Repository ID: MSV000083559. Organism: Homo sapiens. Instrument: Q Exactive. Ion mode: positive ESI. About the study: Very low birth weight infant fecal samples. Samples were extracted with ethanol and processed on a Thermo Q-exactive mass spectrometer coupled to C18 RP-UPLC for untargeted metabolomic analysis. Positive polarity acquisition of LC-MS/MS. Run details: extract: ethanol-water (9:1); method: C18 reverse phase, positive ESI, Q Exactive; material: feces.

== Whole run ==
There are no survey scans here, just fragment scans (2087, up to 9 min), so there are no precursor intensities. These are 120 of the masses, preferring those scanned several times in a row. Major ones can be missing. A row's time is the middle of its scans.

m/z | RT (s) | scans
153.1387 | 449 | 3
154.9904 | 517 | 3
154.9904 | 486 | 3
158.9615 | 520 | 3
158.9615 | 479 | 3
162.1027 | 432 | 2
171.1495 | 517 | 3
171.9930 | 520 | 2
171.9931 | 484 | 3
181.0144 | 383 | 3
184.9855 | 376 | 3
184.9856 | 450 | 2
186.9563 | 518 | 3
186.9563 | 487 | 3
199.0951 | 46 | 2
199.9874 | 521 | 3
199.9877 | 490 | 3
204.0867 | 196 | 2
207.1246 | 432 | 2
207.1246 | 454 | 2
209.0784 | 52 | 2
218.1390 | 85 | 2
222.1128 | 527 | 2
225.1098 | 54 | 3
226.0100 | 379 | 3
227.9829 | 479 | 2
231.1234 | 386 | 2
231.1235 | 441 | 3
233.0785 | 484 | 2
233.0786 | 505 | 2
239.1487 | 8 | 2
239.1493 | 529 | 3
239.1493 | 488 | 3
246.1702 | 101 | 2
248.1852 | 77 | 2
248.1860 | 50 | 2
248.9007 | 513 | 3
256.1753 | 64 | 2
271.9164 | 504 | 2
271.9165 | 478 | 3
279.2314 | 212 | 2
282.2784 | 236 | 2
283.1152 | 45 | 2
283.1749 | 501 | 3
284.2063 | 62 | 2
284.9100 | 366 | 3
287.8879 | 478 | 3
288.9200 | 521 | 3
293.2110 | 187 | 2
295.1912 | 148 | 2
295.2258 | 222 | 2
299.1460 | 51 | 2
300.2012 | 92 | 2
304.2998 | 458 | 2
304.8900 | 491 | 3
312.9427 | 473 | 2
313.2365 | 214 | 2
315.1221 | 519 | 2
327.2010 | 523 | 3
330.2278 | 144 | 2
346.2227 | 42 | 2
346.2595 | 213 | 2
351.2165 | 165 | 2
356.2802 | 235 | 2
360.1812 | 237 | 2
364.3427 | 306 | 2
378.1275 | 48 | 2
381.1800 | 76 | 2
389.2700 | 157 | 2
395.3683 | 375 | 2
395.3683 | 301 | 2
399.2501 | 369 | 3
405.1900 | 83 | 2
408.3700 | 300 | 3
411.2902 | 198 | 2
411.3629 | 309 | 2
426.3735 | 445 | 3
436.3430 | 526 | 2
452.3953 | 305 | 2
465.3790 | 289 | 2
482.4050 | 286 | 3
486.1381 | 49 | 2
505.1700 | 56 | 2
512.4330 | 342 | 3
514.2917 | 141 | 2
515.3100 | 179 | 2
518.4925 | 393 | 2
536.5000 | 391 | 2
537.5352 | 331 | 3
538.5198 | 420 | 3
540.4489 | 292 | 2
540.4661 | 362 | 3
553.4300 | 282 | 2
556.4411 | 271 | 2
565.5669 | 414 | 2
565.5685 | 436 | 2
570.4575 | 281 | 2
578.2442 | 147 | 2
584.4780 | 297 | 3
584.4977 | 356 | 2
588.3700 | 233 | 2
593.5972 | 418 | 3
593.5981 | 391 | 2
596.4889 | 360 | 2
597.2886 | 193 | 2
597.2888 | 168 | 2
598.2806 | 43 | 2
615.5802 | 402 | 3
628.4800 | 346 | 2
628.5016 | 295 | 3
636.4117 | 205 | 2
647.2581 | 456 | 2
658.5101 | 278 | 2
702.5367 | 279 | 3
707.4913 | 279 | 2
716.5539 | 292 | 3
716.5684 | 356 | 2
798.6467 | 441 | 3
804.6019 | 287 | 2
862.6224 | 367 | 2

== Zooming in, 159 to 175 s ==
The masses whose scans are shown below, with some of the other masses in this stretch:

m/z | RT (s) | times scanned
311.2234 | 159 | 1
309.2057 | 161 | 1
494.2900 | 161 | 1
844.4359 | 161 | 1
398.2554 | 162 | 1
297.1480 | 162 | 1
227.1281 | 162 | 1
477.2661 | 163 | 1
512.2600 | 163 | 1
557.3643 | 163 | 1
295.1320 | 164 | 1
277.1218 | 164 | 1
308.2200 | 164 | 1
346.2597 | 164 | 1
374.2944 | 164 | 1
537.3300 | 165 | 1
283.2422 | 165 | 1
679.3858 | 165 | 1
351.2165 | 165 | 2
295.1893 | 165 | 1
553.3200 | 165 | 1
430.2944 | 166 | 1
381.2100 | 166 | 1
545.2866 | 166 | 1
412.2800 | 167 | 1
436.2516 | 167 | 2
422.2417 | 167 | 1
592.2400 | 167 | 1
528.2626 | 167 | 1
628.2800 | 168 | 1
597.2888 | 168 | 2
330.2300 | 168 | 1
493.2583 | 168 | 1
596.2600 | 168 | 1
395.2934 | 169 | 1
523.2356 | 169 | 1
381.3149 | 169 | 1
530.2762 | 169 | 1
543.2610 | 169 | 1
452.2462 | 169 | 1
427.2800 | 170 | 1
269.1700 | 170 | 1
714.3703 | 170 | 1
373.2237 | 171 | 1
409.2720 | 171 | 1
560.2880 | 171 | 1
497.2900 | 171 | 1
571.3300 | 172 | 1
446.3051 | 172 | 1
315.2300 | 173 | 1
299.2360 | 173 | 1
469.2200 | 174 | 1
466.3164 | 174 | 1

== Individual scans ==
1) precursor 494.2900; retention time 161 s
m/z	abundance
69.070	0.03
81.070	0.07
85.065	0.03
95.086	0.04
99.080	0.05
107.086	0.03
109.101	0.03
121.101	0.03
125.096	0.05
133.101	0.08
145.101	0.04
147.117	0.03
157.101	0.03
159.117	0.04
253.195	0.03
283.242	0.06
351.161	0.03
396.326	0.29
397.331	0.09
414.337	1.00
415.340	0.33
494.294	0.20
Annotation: Best ion formula, uncertain: C27H44NO5S+. Confidence 0.78.
Peak formulas, by exact mass: 81.070 C6H9+; 99.080 C6H11O+; 125.096 C8H13O+; 133.101 C10H13+; 145.101 C11H13+; 159.117 C12H15+; 283.242 C21H31+; 396.326 C27H42NO+ (loss of H2O4S); 414.337 C27H44NO2+ (loss of SO3); 494.294 C27H44NO5S+ precursor

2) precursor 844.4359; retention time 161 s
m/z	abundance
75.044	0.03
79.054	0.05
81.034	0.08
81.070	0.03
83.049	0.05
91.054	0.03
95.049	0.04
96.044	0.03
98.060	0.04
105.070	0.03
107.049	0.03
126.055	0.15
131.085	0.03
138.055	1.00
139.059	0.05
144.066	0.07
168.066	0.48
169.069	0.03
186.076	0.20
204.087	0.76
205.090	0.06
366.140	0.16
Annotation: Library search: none. No confident formula. Fragments with one fitting formula: 144.066 C6H10NO3+, 81.034 C5H5O+, 79.054 C6H7+.

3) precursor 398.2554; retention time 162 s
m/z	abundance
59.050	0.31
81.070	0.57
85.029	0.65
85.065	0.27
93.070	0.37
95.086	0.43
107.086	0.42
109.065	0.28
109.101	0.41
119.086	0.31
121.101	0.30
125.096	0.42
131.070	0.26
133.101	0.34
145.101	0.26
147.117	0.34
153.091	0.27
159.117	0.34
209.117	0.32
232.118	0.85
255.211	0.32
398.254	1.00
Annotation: Level 3: CAR 14:3;O2 | C21H35NO6 | [M+H]+.
Peak formulas, by exact mass: 59.050 C3H7O+; 81.070 C6H9+; 85.029 C4H5O2+; 85.065 C5H9O+; 93.070 C7H9+; 95.086 C7H11+; 107.086 C8H11+; 109.065 C7H9O+; 109.101 C8H13+; 119.086 C9H11+; 125.096 C8H13O+; 131.070 C6H11O3+; 133.101 C10H13+; 145.101 C11H13+; 147.117 C11H15+; 153.091 C9H13O2+; 159.117 C12H15+; 209.117 C12H17O3+ (loss of C9H19NO3); 232.118 C10H18NO5+ (loss of C11H18O); 255.211 C19H27+; 398.254 C21H36NO6+ precursor

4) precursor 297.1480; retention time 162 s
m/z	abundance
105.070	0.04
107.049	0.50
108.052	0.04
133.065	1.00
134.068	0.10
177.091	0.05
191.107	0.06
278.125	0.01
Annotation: Ion formula C19H21O3+; adduct and structure open. Confidence 1.00.
Peak formulas, by exact mass: 105.070 C8H9+ (loss of C11H12O3); 107.049 C7H7O+ (loss of C12H14O2); 133.065 C9H9O+ (loss of C10H12O2); 177.091 C11H13O2+ (loss of C8H8O); 191.107 C12H15O2+ (loss of C7H6O)

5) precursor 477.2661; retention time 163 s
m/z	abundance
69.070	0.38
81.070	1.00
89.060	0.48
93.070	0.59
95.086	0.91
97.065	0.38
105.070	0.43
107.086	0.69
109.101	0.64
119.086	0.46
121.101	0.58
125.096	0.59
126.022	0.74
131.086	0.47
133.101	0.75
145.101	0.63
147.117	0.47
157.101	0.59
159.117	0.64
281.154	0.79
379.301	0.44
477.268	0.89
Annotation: Best ion formula, uncertain: C27H41O5S+. This ion alone may not settle the call. Confidence 0.65.
Peak formulas, by exact mass: 69.070 C5H9+; 81.070 C6H9+; 93.070 C7H9+; 95.086 C7H11+; 97.065 C6H9O+; 105.070 C8H9+; 107.086 C8H11+; 109.101 C8H13+; 119.086 C9H11+; 125.096 C8H13O+; 131.086 C10H11+; 133.101 C10H13+; 145.101 C11H13+; 147.117 C11H15+; 157.101 C12H13+; 159.117 C12H15+; 281.154 C19H21O2+; 379.301 C27H39O+ (loss of H2O4S); 477.268 C27H41O5S+ precursor

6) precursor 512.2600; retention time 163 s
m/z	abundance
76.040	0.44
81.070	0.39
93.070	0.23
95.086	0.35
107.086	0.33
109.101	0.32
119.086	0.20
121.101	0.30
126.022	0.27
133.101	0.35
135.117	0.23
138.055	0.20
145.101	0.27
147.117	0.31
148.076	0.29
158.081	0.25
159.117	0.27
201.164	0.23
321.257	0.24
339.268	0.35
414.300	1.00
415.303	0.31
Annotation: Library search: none. No confident formula. Fragments with one fitting formula: 159.117 C12H15+, 147.117 C11H15+, 145.101 C11H13+, 135.117 C10H15+, 133.101 C10H13+, 119.086 C9H11+, 109.101 C8H13+, 107.086 C8H11+, 95.086 C7H11+, 93.070 C7H9+, 81.070 C6H9+, 76.040 C2H6NO2+.

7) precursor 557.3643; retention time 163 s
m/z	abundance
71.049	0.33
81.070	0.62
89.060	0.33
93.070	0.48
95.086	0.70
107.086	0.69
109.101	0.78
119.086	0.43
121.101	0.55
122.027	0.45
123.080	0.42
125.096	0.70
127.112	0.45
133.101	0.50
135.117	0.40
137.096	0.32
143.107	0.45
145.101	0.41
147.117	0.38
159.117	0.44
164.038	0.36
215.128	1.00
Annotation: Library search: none. Formula candidates: C37H49O4+ 0.24. Fragments with one fitting formula: 159.117 C12H15+, 147.117 C11H15+, 145.101 C11H13+, 135.117 C10H15+, 133.101 C10H13+, 119.086 C9H11+, 109.101 C8H13+, 107.086 C8H11+, 95.086 C7H11+, 93.070 C7H9+, 89.060 C4H9O2+, 81.070 C6H9+, 71.049 C4H7O+. Possible markers: 89.060 (polyethylene glycol unit).

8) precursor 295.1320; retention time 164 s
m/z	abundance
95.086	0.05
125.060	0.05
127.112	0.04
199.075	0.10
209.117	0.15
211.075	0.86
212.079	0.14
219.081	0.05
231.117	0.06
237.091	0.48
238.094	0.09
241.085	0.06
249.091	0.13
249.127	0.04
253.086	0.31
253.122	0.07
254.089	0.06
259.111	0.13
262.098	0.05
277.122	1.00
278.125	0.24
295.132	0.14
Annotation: Likely formula C19H18O3 ([M+H]+, ion C19H19O3+). Confidence 0.89.
Possible structures for C19H18O3 [M+H]+ (probability): O=C1C=CCCc2ccc(O)c(c2)-c2cc(ccc2O)CC1 0.08; O=C1C=CCCCc2ccc(O)c(c2)-c2cc(ccc2O)C1 0.07; O=C1C=CCc2ccc(O)c(c2)-c2cc(ccc2O)CCC1 0.04; other 0.81
Peak formulas, by exact mass: 95.086 C7H11+; 125.060 C7H9O2+ (loss of C12H10O); 199.075 C13H11O2+ (loss of C6H8O); 211.075 C14H11O2+ (loss of C5H8O); 219.081 C16H11O+ (loss of C3H8O2); 231.117 C18H15+ (loss of CH2O2 + H2O); 237.091 C16H13O2+ (loss of C3H6O); 241.085 C15H13O3+ (loss of C4H6); 249.091 C17H13O2+ (loss of C2H6O); 249.127 C18H17O+ (loss of CH2O2); 253.086 C16H13O3+ (loss of C3H6); 253.122 C17H17O2+ (loss of C2H2O); 259.111 C19H15O+ (loss of 2 H2O); 277.122 C19H17O2+ (loss of H2O); 295.132 C19H19O3+ precursor

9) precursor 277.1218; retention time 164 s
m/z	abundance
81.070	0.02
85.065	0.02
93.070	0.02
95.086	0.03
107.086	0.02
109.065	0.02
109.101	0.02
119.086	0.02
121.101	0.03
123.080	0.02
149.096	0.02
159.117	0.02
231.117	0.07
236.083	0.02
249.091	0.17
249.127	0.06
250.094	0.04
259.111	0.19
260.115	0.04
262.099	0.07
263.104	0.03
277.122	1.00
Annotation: Appears at about the same time as scan 8, and the two masses fit one molecule, C19H18O3, as [M+H]+ there and [M+H-H2O]+ here. The ion is then C19H17O2+.
Peak formulas, by exact mass: 81.070 C6H9+ (loss of C13H8O2); 85.065 C5H9O+ (loss of C14H8O); 93.070 C7H9+ (loss of C12H8O2); 95.086 C7H11+ (loss of C12H6O2); 107.086 C8H11+ (loss of C11H6O2); 109.065 C7H9O+ (loss of C12H8O); 119.086 C9H11+ (loss of C10H6O2); 123.080 C8H11O+ (loss of C11H6O); 231.117 C18H15+ (loss of CH2O2); 249.091 C17H13O2+ (loss of C2H4); 249.127 C18H17O+ (loss of CO); 259.111 C19H15O+ (loss of H2O); 262.099 C18H14O2+•; 277.122 C19H17O2+ precursor

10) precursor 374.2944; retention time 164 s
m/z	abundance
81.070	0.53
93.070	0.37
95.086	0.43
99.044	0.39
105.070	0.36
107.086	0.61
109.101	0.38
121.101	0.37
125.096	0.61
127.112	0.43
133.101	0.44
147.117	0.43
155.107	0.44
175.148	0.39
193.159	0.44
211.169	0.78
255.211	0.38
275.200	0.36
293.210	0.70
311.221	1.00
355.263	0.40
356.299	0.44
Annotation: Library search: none. No confident formula. Fragments with one fitting formula: 147.117 C11H15+, 133.101 C10H13+, 109.101 C8H13+, 107.086 C8H11+, 105.070 C8H9+, 95.086 C7H11+, 93.070 C7H9+, 81.070 C6H9+.

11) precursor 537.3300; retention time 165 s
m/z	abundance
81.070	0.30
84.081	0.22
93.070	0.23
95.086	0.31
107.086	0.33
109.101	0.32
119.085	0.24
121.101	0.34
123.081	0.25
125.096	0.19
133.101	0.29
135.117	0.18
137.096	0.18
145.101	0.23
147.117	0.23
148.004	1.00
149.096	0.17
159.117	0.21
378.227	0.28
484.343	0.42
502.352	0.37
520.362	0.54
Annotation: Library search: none. No confident formula. Fragments with one fitting formula: 159.117 C12H15+, 147.117 C11H15+, 145.101 C11H13+, 135.117 C10H15+, 133.101 C10H13+, 119.085 C9H11+, 109.101 C8H13+, 107.086 C8H11+, 95.086 C7H11+, 93.070 C7H9+, 84.081 C5H10N+, 81.070 C6H9+. Possible markers: 84.081 (lysine or pipecolate immonium).

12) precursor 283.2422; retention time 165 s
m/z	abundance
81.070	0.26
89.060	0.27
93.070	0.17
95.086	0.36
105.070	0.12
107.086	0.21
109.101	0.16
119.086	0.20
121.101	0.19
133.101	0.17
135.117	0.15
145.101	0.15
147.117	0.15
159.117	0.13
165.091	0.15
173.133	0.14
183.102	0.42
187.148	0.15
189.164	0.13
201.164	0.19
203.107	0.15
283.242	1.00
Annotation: Best ion formula, uncertain: C21H31+. This scan alone may not settle the call. Confidence 0.87.
Possible structures for C21H34O2 [M+H-2H2O]+ (probability): C=CC1CCC2C3C(O)CC4CC(O)CCC4(C)C3CCC12C 0.13; C=CC1CCC2C3CCC4CC(O)CCC4(C)C3CC(O)C12C 0.07; other 0.80
Peak formulas, by exact mass: 81.070 C6H9+; 93.070 C7H9+ (loss of C14H22); 95.086 C7H11+ (loss of C14H20); 105.070 C8H9+ (loss of C13H22); 107.086 C8H11+ (loss of C13H20); 109.101 C8H13+ (loss of C13H18); 119.086 C9H11+ (loss of C12H20); 133.101 C10H13+ (loss of C11H18); 135.117 C10H15+ (loss of C11H16); 145.101 C11H13+ (loss of C10H18); 147.117 C11H15+ (loss of C10H16); 159.117 C12H15+ (loss of C9H16); 173.133 C13H17+ (loss of C8H14); 187.148 C14H19+ (loss of C7H12); 189.164 C14H21+ (loss of C7H10); 201.164 C15H21+ (loss of C6H10); 283.242 C21H31+ precursor

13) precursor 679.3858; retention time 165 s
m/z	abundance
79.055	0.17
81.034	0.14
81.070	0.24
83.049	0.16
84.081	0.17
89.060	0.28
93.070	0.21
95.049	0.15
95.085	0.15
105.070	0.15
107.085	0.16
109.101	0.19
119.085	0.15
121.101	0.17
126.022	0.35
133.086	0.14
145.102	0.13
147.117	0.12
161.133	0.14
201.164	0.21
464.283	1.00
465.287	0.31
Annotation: Likely formula C32H55NO11S ([M+NH4]+, ion C32H59N2O11S+). Confidence 0.92. Class: Steroids and steroid derivatives.
Possible structures for C32H55NO11S [M+NH4]+ (probability): CC(CCC(=O)NCCS(=O)(=O)O)C1CCC2C3C(O)CC4CC(OC5OC(CO)C(O)C(O)C5O)CCC4(C)C3CCC12C (in silico) 0.09; CC(CCC(=O)NCCS(=O)(=O)O)C1CCC2C3C(OC4OC(CO)C(O)C(O)C4O)CC4CC(O)CCC4(C)C3CCC12C (in silico) 0.03; other 0.88
Peak formulas, by exact mass: 79.055 C6H7+; 81.034 C5H5O+; 81.070 C6H9+; 83.049 C5H7O+; 84.081 C5H10N+; 89.060 C4H9O2+; 93.070 C7H9+; 95.049 C6H7O+; 95.085 C7H11+; 105.070 C8H9+; 107.085 C8H11+; 109.101 C8H13+; 119.085 C9H11+; 126.022 C2H8NO3S+; 133.086 C6H13O3+; 145.102 C11H13+; 147.117 C11H15+; 161.133 C12H17+; 201.164 C15H21+; 464.283 C22H42NO9+

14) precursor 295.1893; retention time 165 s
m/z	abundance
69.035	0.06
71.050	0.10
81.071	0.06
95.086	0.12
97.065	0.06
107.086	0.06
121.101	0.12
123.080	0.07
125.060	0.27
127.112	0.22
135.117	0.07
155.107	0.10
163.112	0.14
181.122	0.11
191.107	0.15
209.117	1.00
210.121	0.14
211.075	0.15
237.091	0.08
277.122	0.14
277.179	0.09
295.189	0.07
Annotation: Likely formula C17H26O4 ([M+H]+, ion C17H27O4+). Confidence 0.76.
Peak formulas, by exact mass: 95.086 C7H11+; 97.065 C6H9O+ (loss of C11H18O3); 107.086 C8H11+ (loss of C9H16O4); 123.080 C8H11O+ (loss of C9H16O3); 125.060 C7H9O2+ (loss of C10H18O2); 127.112 C8H15O+ (loss of C9H12O3); 135.117 C10H15+ (loss of C7H12O4); 155.107 C9H15O2+ (loss of C8H12O2); 163.112 C11H15O+ (loss of C6H12O3); 181.122 C11H17O2+ (loss of C6H10O2); 191.107 C12H15O2+ (loss of C5H12O2); 209.117 C12H17O3+ (loss of C5H10O); 277.179 C17H25O3+ (loss of H2O); 295.189 C17H27O4+ precursor

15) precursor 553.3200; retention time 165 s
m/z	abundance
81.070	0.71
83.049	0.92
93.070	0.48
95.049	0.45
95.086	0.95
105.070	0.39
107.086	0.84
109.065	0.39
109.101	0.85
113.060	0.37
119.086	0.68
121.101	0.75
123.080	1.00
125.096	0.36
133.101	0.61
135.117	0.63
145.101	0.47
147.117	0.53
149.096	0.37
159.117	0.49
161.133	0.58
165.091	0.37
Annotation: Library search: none. Formula candidates: C26H49O12+ 0.65; C30H49O7S+ 0.18. Top candidate: [M+H]+ of C26H48O12. Under C26H49O12+: assigned product ions: 165.091 C10H13O2+, 161.133 C12H17+, 159.117 C12H15+, 149.096 C10H13O+, 147.117 C11H15+, 145.101 C11H13+, 135.117 C10H15+, 133.101 C10H13+, 125.096 C8H13O+, 123.080 C8H11O+, 119.086 C9H11+, 113.060 C6H9O2+, 109.101 C8H13+, 109.065 C7H9O+, 107.086 C8H11+, 105.070 C8H9+, 95.086 C7H11+, 95.049 C6H7O+, 93.070 C7H9+, 83.049 C5H7O+, 81.070 C6H9+.

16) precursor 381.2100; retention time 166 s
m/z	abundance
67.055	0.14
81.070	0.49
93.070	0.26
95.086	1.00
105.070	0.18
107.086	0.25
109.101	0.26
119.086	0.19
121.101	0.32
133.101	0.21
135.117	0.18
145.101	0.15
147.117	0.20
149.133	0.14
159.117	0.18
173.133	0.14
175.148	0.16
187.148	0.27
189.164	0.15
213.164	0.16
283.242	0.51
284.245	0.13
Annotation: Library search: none. Formula candidates: C21H33O4S+ 0.64. Top candidate: [M+H]+ of C21H32O4S. Under C21H33O4S+: assigned product ions: 283.242 C21H31+, 213.164 C16H21+, 189.164 C14H21+, 187.148 C14H19+, 175.148 C13H19+, 173.133 C13H17+, 159.117 C12H15+, 149.133 C11H17+, 147.117 C11H15+, 145.101 C11H13+, 135.117 C10H15+, 133.101 C10H13+, 119.086 C9H11+, 109.101 C8H13+, 107.086 C8H11+, 105.070 C8H9+, 95.086 C7H11+, 93.070 C7H9+, 81.070 C6H9+, 67.055 C5H7+.

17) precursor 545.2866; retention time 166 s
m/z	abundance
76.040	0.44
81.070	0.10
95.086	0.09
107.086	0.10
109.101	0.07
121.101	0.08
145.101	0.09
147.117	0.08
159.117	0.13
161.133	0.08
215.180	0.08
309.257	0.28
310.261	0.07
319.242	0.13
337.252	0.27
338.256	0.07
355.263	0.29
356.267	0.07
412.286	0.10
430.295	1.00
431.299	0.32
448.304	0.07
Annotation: Likely formula C26H41NO8S ([M+NH4]+, ion C26H45N2O8S+). Confidence 0.97.
Peak formulas, by exact mass: 76.040 C2H6NO2+; 81.070 C6H9+; 95.086 C7H11+; 107.086 C8H11+; 109.101 C8H13+; 145.101 C11H13+; 147.117 C11H15+; 159.117 C12H15+; 161.133 C12H17+; 215.180 C16H23+; 309.257 C23H33+; 355.263 C24H35O2+; 412.286 C23H42NO3S+ (loss of C3H3NO5); 448.304 C26H42NO5+ (loss of H3NO3S)

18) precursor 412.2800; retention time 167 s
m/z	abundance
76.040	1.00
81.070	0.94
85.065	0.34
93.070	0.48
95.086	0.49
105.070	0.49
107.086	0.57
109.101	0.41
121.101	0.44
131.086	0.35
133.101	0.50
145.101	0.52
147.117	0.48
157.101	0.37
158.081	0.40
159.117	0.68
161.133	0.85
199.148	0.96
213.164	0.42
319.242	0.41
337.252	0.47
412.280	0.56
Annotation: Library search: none. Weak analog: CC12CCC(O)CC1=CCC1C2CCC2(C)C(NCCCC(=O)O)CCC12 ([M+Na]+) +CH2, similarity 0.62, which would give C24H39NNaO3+. Formula candidates: C21H38N3O5+ 0.34. Fragments with one fitting formula: 161.133 C12H17+, 159.117 C12H15+, 157.101 C12H13+, 147.117 C11H15+, 145.101 C11H13+, 133.101 C10H13+, 131.086 C10H11+, 109.101 C8H13+, 107.086 C8H11+, 105.070 C8H9+, 95.086 C7H11+, 93.070 C7H9+, 81.070 C6H9+, 76.040 C2H6NO2+.

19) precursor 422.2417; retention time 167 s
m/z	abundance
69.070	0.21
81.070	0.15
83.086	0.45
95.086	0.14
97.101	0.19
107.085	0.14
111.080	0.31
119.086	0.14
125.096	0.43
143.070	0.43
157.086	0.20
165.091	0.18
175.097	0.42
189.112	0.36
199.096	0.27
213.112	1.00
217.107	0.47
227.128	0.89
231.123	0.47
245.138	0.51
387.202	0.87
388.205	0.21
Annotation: Best ion formula, uncertain: C19H36NO9+.
Peak formulas, by exact mass: 69.070 C5H9+; 81.070 C6H9+; 83.086 C6H11+; 95.086 C7H11+; 97.101 C7H13+; 107.085 C8H11+; 111.080 C7H11O+; 119.086 C9H11+; 125.096 C8H13O+; 143.070 C7H11O3+; 157.086 C8H13O3+; 165.091 C10H13O2+; 175.097 C8H15O4+; 189.112 C9H17O4+; 199.096 C10H15O4+; 213.112 C11H17O4+; 217.107 C10H17O5+; 227.128 C12H19O4+ (loss of C7H17NO5); 231.123 C11H19O5+ (loss of C8H17NO4); 245.138 C12H21O5+ (loss of C7H15NO4); 387.202 C19H31O8+ (loss of H2O + NH3)

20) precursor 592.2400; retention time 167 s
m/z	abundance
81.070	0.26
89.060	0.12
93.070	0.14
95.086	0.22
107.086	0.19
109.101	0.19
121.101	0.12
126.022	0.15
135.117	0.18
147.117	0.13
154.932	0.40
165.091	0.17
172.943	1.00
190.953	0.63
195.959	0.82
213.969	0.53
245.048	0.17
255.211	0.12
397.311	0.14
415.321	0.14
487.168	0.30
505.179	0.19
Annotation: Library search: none. No confident formula. Fragments with one fitting formula: 147.117 C11H15+, 135.117 C10H15+, 109.101 C8H13+, 107.086 C8H11+, 95.086 C7H11+, 93.070 C7H9+, 89.060 C4H9O2+, 81.070 C6H9+.

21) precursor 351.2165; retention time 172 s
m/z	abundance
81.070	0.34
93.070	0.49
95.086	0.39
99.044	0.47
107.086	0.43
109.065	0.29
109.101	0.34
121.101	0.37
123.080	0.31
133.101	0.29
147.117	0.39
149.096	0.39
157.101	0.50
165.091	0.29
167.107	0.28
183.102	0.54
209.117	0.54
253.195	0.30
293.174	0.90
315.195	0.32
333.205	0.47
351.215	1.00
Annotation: Ion formula C20H31O5+; adduct and structure open. Confidence 1.00.
Peak formulas, by exact mass: 81.070 C6H9+; 93.070 C7H9+; 95.086 C7H11+; 99.044 C5H7O2+; 107.086 C8H11+; 109.065 C7H9O+; 109.101 C8H13+; 123.080 C8H11O+; 133.101 C10H13+; 147.117 C11H15+; 149.096 C10H13O+; 157.101 C12H13+ (loss of C8H18O5); 165.091 C10H13O2+ (loss of C10H18O3); 167.107 C10H15O2+ (loss of C10H16O3); 183.102 C10H15O3+ (loss of C10H16O2); 209.117 C12H17O3+ (loss of C8H14O2); 253.195 C19H25+; 293.174 C17H25O4+ (loss of C3H6O); 315.195 C20H27O3+ (loss of 2 H2O); 333.205 C20H29O4+ (loss of H2O); 351.215 C20H31O5+ precursor

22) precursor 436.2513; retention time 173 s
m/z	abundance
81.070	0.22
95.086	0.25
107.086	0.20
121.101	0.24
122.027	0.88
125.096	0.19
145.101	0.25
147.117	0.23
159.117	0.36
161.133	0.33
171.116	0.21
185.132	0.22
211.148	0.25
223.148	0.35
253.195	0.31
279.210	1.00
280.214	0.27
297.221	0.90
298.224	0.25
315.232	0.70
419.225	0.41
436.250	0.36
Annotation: Tentatively CC(=O)C1C(SCC(N)C(=O)O)CC2C3CC=C4CC(O)CCC4(C)C3CCC21C (C24H37NO4S, [M+H]+). Confidence 0.53.
Possible structures for C24H37NO4S [M+H]+ (probability): CC(=O)C1C(SCC(N)C(=O)O)CC2C3CC=C4CC(O)CCC4(C)C3CCC21C 0.53; other 0.47
Peak formulas, by exact mass: 81.070 C6H9+; 95.086 C7H11+; 107.086 C8H11+; 122.027 C3H8NO2S+; 125.096 C8H13O+; 145.101 C11H13+; 147.117 C11H15+; 159.117 C12H15+; 161.133 C12H17+; 171.116 C13H15+; 185.132 C14H17+; 211.148 C16H19+; 223.148 C17H19+; 253.195 C19H25+ (loss of C5H13NO4S); 279.210 C21H27+; 297.221 C21H29O+ (loss of C3H9NO3S); 315.232 C21H31O2+ (loss of C3H7NO2S); 419.225 C24H35O4S+ (loss of NH3); 436.250 C24H38NO4S+ precursor

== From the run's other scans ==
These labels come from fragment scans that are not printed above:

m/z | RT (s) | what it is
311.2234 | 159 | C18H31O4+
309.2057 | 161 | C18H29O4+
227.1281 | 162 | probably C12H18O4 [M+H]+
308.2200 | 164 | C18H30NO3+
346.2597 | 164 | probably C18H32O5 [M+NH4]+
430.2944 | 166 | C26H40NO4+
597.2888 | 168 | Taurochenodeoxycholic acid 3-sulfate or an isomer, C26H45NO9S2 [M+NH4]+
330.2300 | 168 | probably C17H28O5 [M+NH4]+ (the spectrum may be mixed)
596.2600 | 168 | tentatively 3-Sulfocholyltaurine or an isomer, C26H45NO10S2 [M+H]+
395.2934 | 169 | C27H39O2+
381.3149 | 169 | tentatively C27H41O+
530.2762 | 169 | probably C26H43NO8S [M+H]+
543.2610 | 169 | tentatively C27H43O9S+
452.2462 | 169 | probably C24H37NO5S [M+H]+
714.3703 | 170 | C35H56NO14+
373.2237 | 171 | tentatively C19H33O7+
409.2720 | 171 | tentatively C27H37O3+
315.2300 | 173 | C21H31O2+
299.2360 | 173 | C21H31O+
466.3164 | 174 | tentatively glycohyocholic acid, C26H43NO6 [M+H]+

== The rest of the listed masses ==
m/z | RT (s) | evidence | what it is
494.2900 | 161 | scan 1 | tentatively C27H44NO5S+
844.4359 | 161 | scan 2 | unknown
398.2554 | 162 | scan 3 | CAR 14:3;O2, C21H35NO6 [M+H]+
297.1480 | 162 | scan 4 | C19H21O3+
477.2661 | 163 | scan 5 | tentatively C27H41O5S+
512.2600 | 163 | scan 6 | unknown
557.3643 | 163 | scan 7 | unknown
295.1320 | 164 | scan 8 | probably C19H18O3 [M+H]+
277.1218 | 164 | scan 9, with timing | probably [M+H-H2O]+ of the molecule that gives 295.1320 (C19H18O3)
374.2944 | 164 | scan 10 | unknown
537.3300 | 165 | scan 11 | unknown
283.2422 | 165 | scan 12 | tentatively C21H31+
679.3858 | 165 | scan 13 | probably C32H55NO11S [M+NH4]+
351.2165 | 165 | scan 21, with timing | C20H31O5+, though it may just be [M+Na]+ of the molecule that gives 346.2597 (C18H32O5)
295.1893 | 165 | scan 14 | probably C17H26O4 [M+H]+
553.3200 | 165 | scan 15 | unknown
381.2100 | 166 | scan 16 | unknown
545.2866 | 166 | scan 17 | probably C26H41NO8S [M+NH4]+
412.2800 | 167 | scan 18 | unknown
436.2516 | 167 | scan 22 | tentatively CC(=O)C1C(SCC(N)C(=O)O)CC2C3CC=C4CC(O)CCC4(C)C3CCC21C, C24H37NO4S [M+H]+
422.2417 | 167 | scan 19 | tentatively C19H36NO9+
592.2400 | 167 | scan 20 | unknown
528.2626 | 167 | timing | probably [M+H]+ of the molecule that gives 545.2866 (C26H41NO8S)
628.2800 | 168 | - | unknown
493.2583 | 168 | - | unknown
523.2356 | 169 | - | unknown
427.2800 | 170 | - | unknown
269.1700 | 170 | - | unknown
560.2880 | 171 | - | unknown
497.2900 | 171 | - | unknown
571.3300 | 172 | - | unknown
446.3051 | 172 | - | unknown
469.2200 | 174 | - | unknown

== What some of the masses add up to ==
- At 164 s, 2 masses probably come from one molecule, C19H18O3: 295.1320 [M+H]+ and 277.1218 [M+H-H2O]+.
- At 166 s, 2 masses probably come from one molecule, C26H41NO8S: 545.2866 [M+NH4]+ and 528.2626 [M+H]+.